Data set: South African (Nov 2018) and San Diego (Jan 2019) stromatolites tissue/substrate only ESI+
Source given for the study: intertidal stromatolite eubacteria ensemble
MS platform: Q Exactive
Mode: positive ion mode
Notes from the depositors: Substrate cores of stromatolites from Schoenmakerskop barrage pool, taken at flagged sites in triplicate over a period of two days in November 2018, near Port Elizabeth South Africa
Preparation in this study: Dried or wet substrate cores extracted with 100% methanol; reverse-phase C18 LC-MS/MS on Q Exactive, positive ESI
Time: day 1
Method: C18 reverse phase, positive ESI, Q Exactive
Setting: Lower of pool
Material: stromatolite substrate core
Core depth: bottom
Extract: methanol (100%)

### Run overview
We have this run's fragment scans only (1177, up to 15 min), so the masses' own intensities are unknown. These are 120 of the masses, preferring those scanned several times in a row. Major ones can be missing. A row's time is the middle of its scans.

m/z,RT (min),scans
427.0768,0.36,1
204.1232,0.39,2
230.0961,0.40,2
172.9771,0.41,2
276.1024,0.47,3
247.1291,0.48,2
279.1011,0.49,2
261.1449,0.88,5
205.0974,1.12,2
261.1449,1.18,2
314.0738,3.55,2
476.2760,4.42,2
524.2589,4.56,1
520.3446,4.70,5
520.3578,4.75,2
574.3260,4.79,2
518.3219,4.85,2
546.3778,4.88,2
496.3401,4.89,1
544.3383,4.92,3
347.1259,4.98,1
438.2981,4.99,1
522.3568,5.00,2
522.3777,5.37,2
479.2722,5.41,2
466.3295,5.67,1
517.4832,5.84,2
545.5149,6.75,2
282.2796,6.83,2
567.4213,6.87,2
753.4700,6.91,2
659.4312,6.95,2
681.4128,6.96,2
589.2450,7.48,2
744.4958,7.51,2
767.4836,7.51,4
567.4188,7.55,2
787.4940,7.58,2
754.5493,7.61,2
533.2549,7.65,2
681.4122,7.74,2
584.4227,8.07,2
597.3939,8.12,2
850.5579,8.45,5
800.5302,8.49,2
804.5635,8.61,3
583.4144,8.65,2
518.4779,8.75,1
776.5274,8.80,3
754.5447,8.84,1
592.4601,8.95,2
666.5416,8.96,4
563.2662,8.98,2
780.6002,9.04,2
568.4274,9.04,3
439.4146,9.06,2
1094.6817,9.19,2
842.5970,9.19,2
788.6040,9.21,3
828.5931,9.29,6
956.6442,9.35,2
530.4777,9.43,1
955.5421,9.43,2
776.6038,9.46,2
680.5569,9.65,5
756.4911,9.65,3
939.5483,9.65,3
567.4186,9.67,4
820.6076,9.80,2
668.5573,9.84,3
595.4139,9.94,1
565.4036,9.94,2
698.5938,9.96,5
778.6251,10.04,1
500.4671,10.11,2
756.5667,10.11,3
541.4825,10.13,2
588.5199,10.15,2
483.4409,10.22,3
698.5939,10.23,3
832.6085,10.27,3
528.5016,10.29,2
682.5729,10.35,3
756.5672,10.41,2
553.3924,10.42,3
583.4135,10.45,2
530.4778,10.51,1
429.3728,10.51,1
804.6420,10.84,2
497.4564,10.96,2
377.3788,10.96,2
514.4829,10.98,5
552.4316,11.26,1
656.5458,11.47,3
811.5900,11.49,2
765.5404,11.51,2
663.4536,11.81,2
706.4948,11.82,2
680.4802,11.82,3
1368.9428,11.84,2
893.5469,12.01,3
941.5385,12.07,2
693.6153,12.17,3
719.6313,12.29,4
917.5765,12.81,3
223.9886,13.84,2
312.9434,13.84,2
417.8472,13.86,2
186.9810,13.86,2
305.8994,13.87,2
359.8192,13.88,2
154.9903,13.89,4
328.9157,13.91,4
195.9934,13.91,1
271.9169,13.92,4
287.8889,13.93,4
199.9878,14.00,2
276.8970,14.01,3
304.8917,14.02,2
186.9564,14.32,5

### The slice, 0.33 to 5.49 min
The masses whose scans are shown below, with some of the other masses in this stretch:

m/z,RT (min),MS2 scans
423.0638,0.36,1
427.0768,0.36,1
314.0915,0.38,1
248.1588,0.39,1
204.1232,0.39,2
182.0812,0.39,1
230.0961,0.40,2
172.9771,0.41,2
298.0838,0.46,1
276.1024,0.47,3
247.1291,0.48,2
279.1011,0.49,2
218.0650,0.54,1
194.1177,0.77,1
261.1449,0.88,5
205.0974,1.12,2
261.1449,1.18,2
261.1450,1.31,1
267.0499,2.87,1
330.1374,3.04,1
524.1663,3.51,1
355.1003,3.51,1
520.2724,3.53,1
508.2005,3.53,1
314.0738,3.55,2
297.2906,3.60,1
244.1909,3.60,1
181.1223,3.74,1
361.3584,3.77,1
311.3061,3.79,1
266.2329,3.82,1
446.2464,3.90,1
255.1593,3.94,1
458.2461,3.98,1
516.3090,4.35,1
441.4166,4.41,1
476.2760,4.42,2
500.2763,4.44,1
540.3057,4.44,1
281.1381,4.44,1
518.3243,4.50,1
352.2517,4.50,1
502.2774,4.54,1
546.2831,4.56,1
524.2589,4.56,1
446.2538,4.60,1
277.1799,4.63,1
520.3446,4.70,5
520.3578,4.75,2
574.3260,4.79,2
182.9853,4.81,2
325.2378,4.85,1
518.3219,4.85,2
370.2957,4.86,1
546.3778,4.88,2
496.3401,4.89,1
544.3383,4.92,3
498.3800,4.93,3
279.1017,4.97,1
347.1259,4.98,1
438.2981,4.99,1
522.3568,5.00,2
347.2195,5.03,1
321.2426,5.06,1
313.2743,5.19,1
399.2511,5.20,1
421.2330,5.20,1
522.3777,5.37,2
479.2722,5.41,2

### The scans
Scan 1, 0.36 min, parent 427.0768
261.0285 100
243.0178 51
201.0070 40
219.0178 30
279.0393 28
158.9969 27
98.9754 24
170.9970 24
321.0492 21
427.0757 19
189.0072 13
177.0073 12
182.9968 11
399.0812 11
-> Reads as metal adduct ion. Estimated probability 0.58.

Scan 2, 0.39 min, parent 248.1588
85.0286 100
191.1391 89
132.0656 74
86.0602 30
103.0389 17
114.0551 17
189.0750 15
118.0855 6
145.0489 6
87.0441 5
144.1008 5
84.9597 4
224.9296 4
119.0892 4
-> Low-mass fragments fit 132.0656 C5H10NO3+, 114.0551 C5H8NO2+, 103.0389 C4H7O3+, 87.0441 C4H7O2+, 86.0602 C4H8NO+, 85.0286 C4H5O2+. No confident formula. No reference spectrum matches.

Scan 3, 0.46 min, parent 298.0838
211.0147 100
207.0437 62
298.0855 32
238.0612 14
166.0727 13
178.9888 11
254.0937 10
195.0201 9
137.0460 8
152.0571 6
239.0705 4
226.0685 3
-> Ion formula probably C10H17N3NaO4S+. This ion alone may not settle the call. Estimated probability 0.87.
Peak formulas, by exact mass:
  m/z 178.9888 C5H4N2NaO2S+
  m/z 195.0201 C6H8N2NaO2S+
  m/z 207.0437 C6H11N2O4S+
  m/z 211.0147 C6H8N2NaO3S+
  m/z 238.0612 C8H13N3NaO2S+
  m/z 254.0937 C9H17N3NaO2S+
  m/z 298.0855 precursor

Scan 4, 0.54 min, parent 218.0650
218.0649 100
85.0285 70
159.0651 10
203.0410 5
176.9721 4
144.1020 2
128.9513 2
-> Low-mass fragments fit 85.0285 C4H5O2+. Formula candidates: C8H12NO6+ 0.14. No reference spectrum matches.

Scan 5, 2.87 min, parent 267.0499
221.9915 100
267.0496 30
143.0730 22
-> [M+H]+ of C12H15BrN2; best candidate, uncertain: 5-Bromo-DMT, CN(C)CCc1c[nH]c2ccc(Br)cc12. Estimated probability 0.69. Class: Indoles and derivatives.
Chance of each structure for C12H15BrN2 [M+H]+:
  69% 5-Bromo-DMT, CN(C)CCc1c[nH]c2ccc(Br)cc12
  31% not listed
Peak formulas, by exact mass:
  m/z 143.0730 C10H9N+•
  m/z 221.9915 C10H9BrN+
  m/z 267.0496 precursor

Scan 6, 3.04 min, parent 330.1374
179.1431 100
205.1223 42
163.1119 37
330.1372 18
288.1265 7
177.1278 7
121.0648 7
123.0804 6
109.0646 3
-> Ion formula probably C15H24NO5S+. Estimated probability 0.76.
Chance of each structure for C15H25NO6S [M+H-H2O]+:
  11% CCCCCc1cc(C)c(C(O)CC(=O)NCCS(=O)(=O)O)o1 (in silico)
  89% not listed
Peak formulas, by exact mass:
  m/z 121.0648 C8H9O+
  m/z 123.0804 C8H11O+
  m/z 163.1119 C11H15O+
  m/z 177.1278 C12H17O+
  m/z 179.1431 C12H19O+
  m/z 205.1223 C13H17O2+
  m/z 288.1265 C13H22NO4S+
  m/z 330.1372 precursor

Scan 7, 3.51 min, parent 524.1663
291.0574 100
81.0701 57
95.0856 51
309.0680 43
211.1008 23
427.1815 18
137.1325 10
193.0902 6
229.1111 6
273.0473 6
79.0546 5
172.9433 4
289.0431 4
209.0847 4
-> Low-mass fragments fit 137.1325 C10H17+, 95.0856 C7H11+, 81.0701 C6H9+. No confident formula. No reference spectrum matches.

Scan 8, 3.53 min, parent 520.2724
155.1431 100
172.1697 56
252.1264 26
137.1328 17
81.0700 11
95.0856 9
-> Formula candidates: C28H42NO6S+ 0.76. Assuming C28H42NO6S+: fragment formulas: 252.1264 C10H22NO4S+, 172.1697 C10H22NO+, 155.1431 C10H19O+, 137.1328 C10H17+, 95.0856 C7H11+, 81.0700 C6H9+. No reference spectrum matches.

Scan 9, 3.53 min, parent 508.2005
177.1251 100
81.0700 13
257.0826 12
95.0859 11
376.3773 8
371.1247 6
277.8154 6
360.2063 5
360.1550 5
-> Low-mass fragments fit 95.0859 C7H11+, 81.0700 C6H9+. No confident formula. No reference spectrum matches.

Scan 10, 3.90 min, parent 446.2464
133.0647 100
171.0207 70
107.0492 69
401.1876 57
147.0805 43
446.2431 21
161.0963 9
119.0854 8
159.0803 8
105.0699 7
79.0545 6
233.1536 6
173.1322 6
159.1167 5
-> Neutral losses: C2H7N to 401.1876. Formula candidates: C25H37NO4P+ 0.64. Top candidate: [M+H]+ of C25H36NO4P. Assuming C25H37NO4P+: peaks explained: 401.1876 C23H30O4P+, 173.1322 C13H17+, 171.0207 C7H8O3P+, 161.0963 C11H13O+, 159.1167 C12H15+, 159.0803 C11H11O+, 147.0805 C10H11O+, 133.0647 C9H9O+, 119.0854 C9H11+, 107.0492 C7H7O+, 105.0699 C8H9+, 79.0545 C6H7+. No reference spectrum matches.

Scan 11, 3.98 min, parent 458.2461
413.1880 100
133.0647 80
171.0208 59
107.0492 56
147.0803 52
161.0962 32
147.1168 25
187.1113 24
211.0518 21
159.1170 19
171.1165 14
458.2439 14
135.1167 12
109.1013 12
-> Neutral losses: C2H7N to 413.1880. Low-mass fragments fit 171.1165 C13H15+, 159.1170 C12H15+, 147.1168 C11H15+, 135.1167 C10H15+, 109.1013 C8H13+, 107.0492 C7H7O+. Formula candidates: C26H37NO4P+ 0.20. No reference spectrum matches.

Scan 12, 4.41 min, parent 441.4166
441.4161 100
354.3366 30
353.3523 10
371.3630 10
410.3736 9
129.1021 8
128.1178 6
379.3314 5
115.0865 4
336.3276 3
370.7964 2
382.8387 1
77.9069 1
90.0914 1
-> Neutral losses: CH5N to 410.3736. Low-mass fragments fit 128.1178 C6H14N3+, 115.0865 C5H11N2O+. Formula candidates: C25H53N4O2+ 0.34. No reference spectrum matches.

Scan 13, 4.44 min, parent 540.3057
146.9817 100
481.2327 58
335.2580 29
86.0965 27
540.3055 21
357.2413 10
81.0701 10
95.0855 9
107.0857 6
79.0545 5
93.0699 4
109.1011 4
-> Tentatively the lipid LPC 18:3 (C26H48NO7P, [M+Na]+). Estimated probability 0.64.
Peak formulas, by exact mass:
  m/z 79.0545 C6H7+
  m/z 81.0701 C6H9+
  m/z 86.0965 C5H12N+
  m/z 93.0699 C7H9+
  m/z 95.0855 C7H11+
  m/z 107.0857 C8H11+
  m/z 146.9817 C2H5NaO4P+
  m/z 335.2580 C21H35O3+
  m/z 481.2327 C23H39NaO7P+
  m/z 540.3055 precursor

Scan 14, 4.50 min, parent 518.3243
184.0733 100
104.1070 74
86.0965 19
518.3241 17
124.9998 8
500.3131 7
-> Elutes with scan 13, and the two masses fit one molecule, C26H48NO7P, as [M+Na]+ there and [M+H]+ here. lysophosphatidylcholine; LPC 18:3; C26H48NO7P; [M+H]+.
Peak formulas, by exact mass:
  m/z 86.0965 C5H12N+
  m/z 104.1070 C5H14NO+
  m/z 124.9998 C2H6O4P+
  m/z 184.0733 C5H15NO4P+
  m/z 500.3131 C26H47NO6P+
  m/z 518.3241 precursor

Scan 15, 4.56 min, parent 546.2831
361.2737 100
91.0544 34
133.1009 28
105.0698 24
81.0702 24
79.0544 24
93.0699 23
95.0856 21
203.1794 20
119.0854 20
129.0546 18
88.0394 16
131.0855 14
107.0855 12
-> Tentatively the lipid LPS 20:4 (C26H44NO9P, [M+H]+). Estimated probability 0.52.
Peak formulas, by exact mass:
  m/z 79.0544 C6H7+
  m/z 81.0702 C6H9+
  m/z 88.0394 C3H6NO2+
  m/z 91.0544 C7H7+
  m/z 93.0699 C7H9+
  m/z 95.0856 C7H11+
  m/z 105.0698 C8H9+
  m/z 107.0855 C8H11+
  m/z 119.0854 C9H11+
  m/z 129.0546 C6H9O3+
  m/z 131.0855 C10H11+
  m/z 133.1009 C10H13+
  m/z 203.1794 C15H23+
  m/z 361.2737 C23H37O3+

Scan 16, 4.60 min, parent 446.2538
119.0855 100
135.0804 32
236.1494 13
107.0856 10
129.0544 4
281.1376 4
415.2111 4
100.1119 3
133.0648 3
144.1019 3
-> Ion C25H36NO6+, likely [M+NH4]+ of C25H32O6; structure open. Estimated probability 0.89.
Chance of each structure for C25H32O6 [M+NH4]+:
  13% Cc1ccc(C2OC(C(O)CO)C3OC(c4ccc(C)c(C)c4)OC(C)C3O2)cc1C
  9% Cc1ccc(C2OC3COC(c4ccc(C(C)C)cc4)OC3C(C(O)CO)O2)cc1C
  5% Cc1ccc(C2OCC3OC(c4ccc(C(C)C)cc4)OC(C(O)CO)C3O2)cc1C
  73% not listed
Peak formulas, by exact mass:
  m/z 107.0856 C8H11+
  m/z 119.0855 C9H11+
  m/z 135.0804 C9H11O+
  m/z 236.1494 C10H22NO5+

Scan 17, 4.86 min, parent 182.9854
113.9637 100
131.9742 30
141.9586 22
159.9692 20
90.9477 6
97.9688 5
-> Reads as inorganic or metal-containing ion. Estimated probability 0.80.

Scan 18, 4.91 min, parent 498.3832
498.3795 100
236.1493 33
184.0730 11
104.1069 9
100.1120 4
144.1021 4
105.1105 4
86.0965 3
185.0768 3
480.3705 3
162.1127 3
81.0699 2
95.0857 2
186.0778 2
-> Low-mass fragments fit 162.1127 C7H16NO3+, 144.1021 C7H14NO2+, 104.1069 C5H14NO+, 100.1120 C6H14N+, 95.0857 C7H11+, 86.0965 C5H12N+, 81.0699 C6H9+. Commonly read as 104.1069 (choline), though other structures fit. No confident formula. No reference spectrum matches.

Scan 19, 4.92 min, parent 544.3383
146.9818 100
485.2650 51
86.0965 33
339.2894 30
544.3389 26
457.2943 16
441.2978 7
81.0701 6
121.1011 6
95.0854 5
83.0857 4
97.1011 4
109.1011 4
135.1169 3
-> Probably LPC 18:1, C26H52NO7P, as [M+Na]+. Estimated probability 0.87.
Peak formulas, by exact mass:
  m/z 81.0701 C6H9+
  m/z 86.0965 C5H12N+
  m/z 95.0854 C7H11+
  m/z 121.1011 C9H13+
  m/z 146.9818 C2H5NaO4P+
  m/z 339.2894 C21H39O3+
  m/z 485.2650 C23H43NaO7P+
  m/z 544.3389 precursor

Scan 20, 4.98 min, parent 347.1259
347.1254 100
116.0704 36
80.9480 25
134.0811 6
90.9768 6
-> The ion is C20H20NaO4+. This ion alone may not settle the call.

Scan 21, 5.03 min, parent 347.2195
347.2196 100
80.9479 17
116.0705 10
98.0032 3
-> Ion formula probably C19H32NaO4+. This ion alone may not settle the call.

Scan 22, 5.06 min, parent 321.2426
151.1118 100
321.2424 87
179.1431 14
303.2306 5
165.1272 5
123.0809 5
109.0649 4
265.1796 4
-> The ion is C20H33O3+. Estimated probability 0.99.
Peak formulas, by exact mass:
  m/z 109.0649 C7H9O+
  m/z 123.0809 C8H11O+
  m/z 151.1118 C10H15O+
  m/z 165.1272 C11H17O+
  m/z 179.1431 C12H19O+
  m/z 265.1796 C16H25O3+
  m/z 303.2306 C20H31O2+
  m/z 321.2424 precursor

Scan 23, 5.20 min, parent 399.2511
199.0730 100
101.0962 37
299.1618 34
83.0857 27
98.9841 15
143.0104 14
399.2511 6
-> [M+H]+ of Tri(butoxyethyl)phosphate (C18H39O7P); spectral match. CCCCOCCOP(=O)(OCCOCCCC)OCCOCCCC. Class: Organic acids and derivatives / Organic phosphoric acids and derivatives.
Peak formulas, by exact mass:
  m/z 83.0857 C6H11+
  m/z 98.9841 H4O4P+
  m/z 101.0962 C6H13O+
  m/z 143.0104 C2H8O5P+
  m/z 199.0730 C6H16O5P+
  m/z 299.1618 C12H28O6P+
  m/z 399.2511 precursor

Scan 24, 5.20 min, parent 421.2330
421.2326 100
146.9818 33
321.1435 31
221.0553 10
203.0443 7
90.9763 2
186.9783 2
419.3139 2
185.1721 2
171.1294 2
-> Elutes with scan 23, and together they fit one molecule, C18H39O7P, as [M+H]+ there and [M+Na]+ here. The ion is then C18H39NaO7P+.
Chance of each structure for C18H39O7P [M+Na]+:
  17% Tri(butoxyethyl)phosphate, CCCCOCCOP(=O)(OCCOCCCC)OCCOCCCC
  83% not listed
Peak formulas, by exact mass:
  m/z 146.9818 C2H5NaO4P+
  m/z 203.0443 C6H13NaO4P+
  m/z 221.0553 C6H15NaO5P+
  m/z 321.1435 C12H27NaO6P+
  m/z 421.2326 precursor

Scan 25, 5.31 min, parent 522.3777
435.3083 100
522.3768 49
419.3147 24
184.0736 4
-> The ion is C28H53NNaO6+. A better scan would help confirm this. Estimated probability 0.90.
Peak formulas, by exact mass:
  m/z 435.3083 C24H44NaO5+
  m/z 522.3768 precursor

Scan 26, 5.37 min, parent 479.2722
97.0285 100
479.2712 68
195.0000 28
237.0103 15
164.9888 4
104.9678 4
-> Low-mass fragments fit 97.0285 C5H5O2+. Formula candidates: C20H39N4O9+ 0.32. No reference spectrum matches.

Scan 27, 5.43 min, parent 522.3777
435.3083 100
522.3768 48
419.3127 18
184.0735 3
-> Ion formula probably C28H53NNaO6+. A better scan would help confirm this. Estimated probability 0.89.
Peak formulas, by exact mass:
  m/z 419.3127 C24H44NaO4+
  m/z 435.3083 C24H44NaO5+
  m/z 522.3768 precursor

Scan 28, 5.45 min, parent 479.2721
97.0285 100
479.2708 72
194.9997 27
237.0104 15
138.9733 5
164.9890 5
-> Low-mass fragments fit 97.0285 C5H5O2+. Formula candidates: C20H39N4O9+ 0.16. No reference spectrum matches.

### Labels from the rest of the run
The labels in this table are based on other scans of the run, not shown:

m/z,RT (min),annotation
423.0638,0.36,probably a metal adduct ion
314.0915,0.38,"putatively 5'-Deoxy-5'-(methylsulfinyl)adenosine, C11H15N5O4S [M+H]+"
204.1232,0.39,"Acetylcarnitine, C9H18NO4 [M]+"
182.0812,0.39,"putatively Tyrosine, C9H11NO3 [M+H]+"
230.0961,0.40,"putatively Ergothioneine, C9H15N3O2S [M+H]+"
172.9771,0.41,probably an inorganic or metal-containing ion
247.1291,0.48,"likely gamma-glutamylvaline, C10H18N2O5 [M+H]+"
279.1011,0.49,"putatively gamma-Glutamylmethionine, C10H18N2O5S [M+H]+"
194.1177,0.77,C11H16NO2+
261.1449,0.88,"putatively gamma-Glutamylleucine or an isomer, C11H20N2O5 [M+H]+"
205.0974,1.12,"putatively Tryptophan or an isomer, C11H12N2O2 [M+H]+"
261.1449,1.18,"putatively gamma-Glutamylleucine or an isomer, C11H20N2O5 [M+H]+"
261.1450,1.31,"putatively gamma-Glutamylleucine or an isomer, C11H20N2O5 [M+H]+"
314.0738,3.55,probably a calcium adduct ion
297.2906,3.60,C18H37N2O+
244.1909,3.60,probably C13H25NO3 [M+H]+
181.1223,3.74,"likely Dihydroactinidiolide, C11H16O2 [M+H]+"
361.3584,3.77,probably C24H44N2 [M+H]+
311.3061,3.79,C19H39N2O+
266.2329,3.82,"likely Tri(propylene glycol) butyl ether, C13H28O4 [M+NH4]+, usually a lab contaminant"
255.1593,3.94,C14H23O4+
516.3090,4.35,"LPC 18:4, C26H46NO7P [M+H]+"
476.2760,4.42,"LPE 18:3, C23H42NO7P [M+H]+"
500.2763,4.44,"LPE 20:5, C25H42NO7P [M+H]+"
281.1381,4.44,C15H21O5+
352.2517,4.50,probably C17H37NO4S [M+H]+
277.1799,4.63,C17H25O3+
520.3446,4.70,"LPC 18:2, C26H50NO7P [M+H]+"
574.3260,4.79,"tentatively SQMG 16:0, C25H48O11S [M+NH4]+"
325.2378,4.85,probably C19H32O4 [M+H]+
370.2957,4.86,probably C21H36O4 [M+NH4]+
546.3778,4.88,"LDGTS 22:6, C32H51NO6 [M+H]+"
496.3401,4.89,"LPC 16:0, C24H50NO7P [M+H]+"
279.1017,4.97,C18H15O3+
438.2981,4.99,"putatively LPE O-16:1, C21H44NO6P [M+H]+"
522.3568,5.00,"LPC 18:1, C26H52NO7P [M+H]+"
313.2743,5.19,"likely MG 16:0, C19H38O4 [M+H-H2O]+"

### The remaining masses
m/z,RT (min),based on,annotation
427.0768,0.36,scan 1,probably a metal adduct ion
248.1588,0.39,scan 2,unlabelled
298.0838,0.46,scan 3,tentatively C10H17N3NaO4S+
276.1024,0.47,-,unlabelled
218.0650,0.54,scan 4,unlabelled
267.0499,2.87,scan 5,"tentatively 5-Bromo-DMT, C12H15BrN2 [M+H]+"
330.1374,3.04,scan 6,tentatively C15H24NO5S+
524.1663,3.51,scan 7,unlabelled
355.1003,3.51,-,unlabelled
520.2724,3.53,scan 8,unlabelled
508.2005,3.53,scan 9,unlabelled
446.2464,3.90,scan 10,unlabelled
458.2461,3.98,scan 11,unlabelled
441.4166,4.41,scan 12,unlabelled
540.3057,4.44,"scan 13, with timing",probably [M+Na]+ of the molecule that gives 518.3243 (LPC 18:3)
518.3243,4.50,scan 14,"LPC 18:3, C26H48NO7P [M+H]+"
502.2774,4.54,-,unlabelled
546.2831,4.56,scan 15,"tentatively LPS 20:4, C26H44NO9P [M+H]+"
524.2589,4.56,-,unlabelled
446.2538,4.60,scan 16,probably C25H32O6 [M+NH4]+
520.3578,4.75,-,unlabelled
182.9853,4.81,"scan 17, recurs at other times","probably an inorganic or metal-containing ion (perhaps background, or a peak's tail)"
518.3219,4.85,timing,probably [M+Na]+ of the molecule that gives 496.3401 (LPC 16:0)
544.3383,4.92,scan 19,"likely LPC 18:1, C26H52NO7P [M+Na]+"
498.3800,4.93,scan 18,unlabelled
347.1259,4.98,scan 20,probably C20H20NaO4+
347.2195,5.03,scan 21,tentatively C19H32NaO4+
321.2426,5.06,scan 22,C20H33O3+
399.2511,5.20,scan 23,"putatively Tri(butoxyethyl)phosphate, C18H39O7P [M+H]+, usually a lab contaminant"
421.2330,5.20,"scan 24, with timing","probably [M+Na]+ of the molecule that gives 399.2511 (putatively Tri(butoxyethyl)phosphate), usually a lab contaminant"
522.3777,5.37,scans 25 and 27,probably C28H53NNaO6+
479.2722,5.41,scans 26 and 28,unlabelled

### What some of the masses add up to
- At 4.50 min, 2 masses probably come from one molecule, LPC 18:3 (C26H48NO7P): 518.3243 [M+H]+ and 540.3057 [M+Na]+.
- At 4.89 min, 2 masses probably come from one molecule, LPC 16:0 (C24H50NO7P): 496.3401 [M+H]+ and 518.3219 [M+Na]+.
- At 5.20 min, 2 masses probably come from one molecule, putatively Tri(butoxyethyl)phosphate (C18H39O7P), usually a lab contaminant: 399.2511 [M+H]+ and 421.2330 [M+Na]+.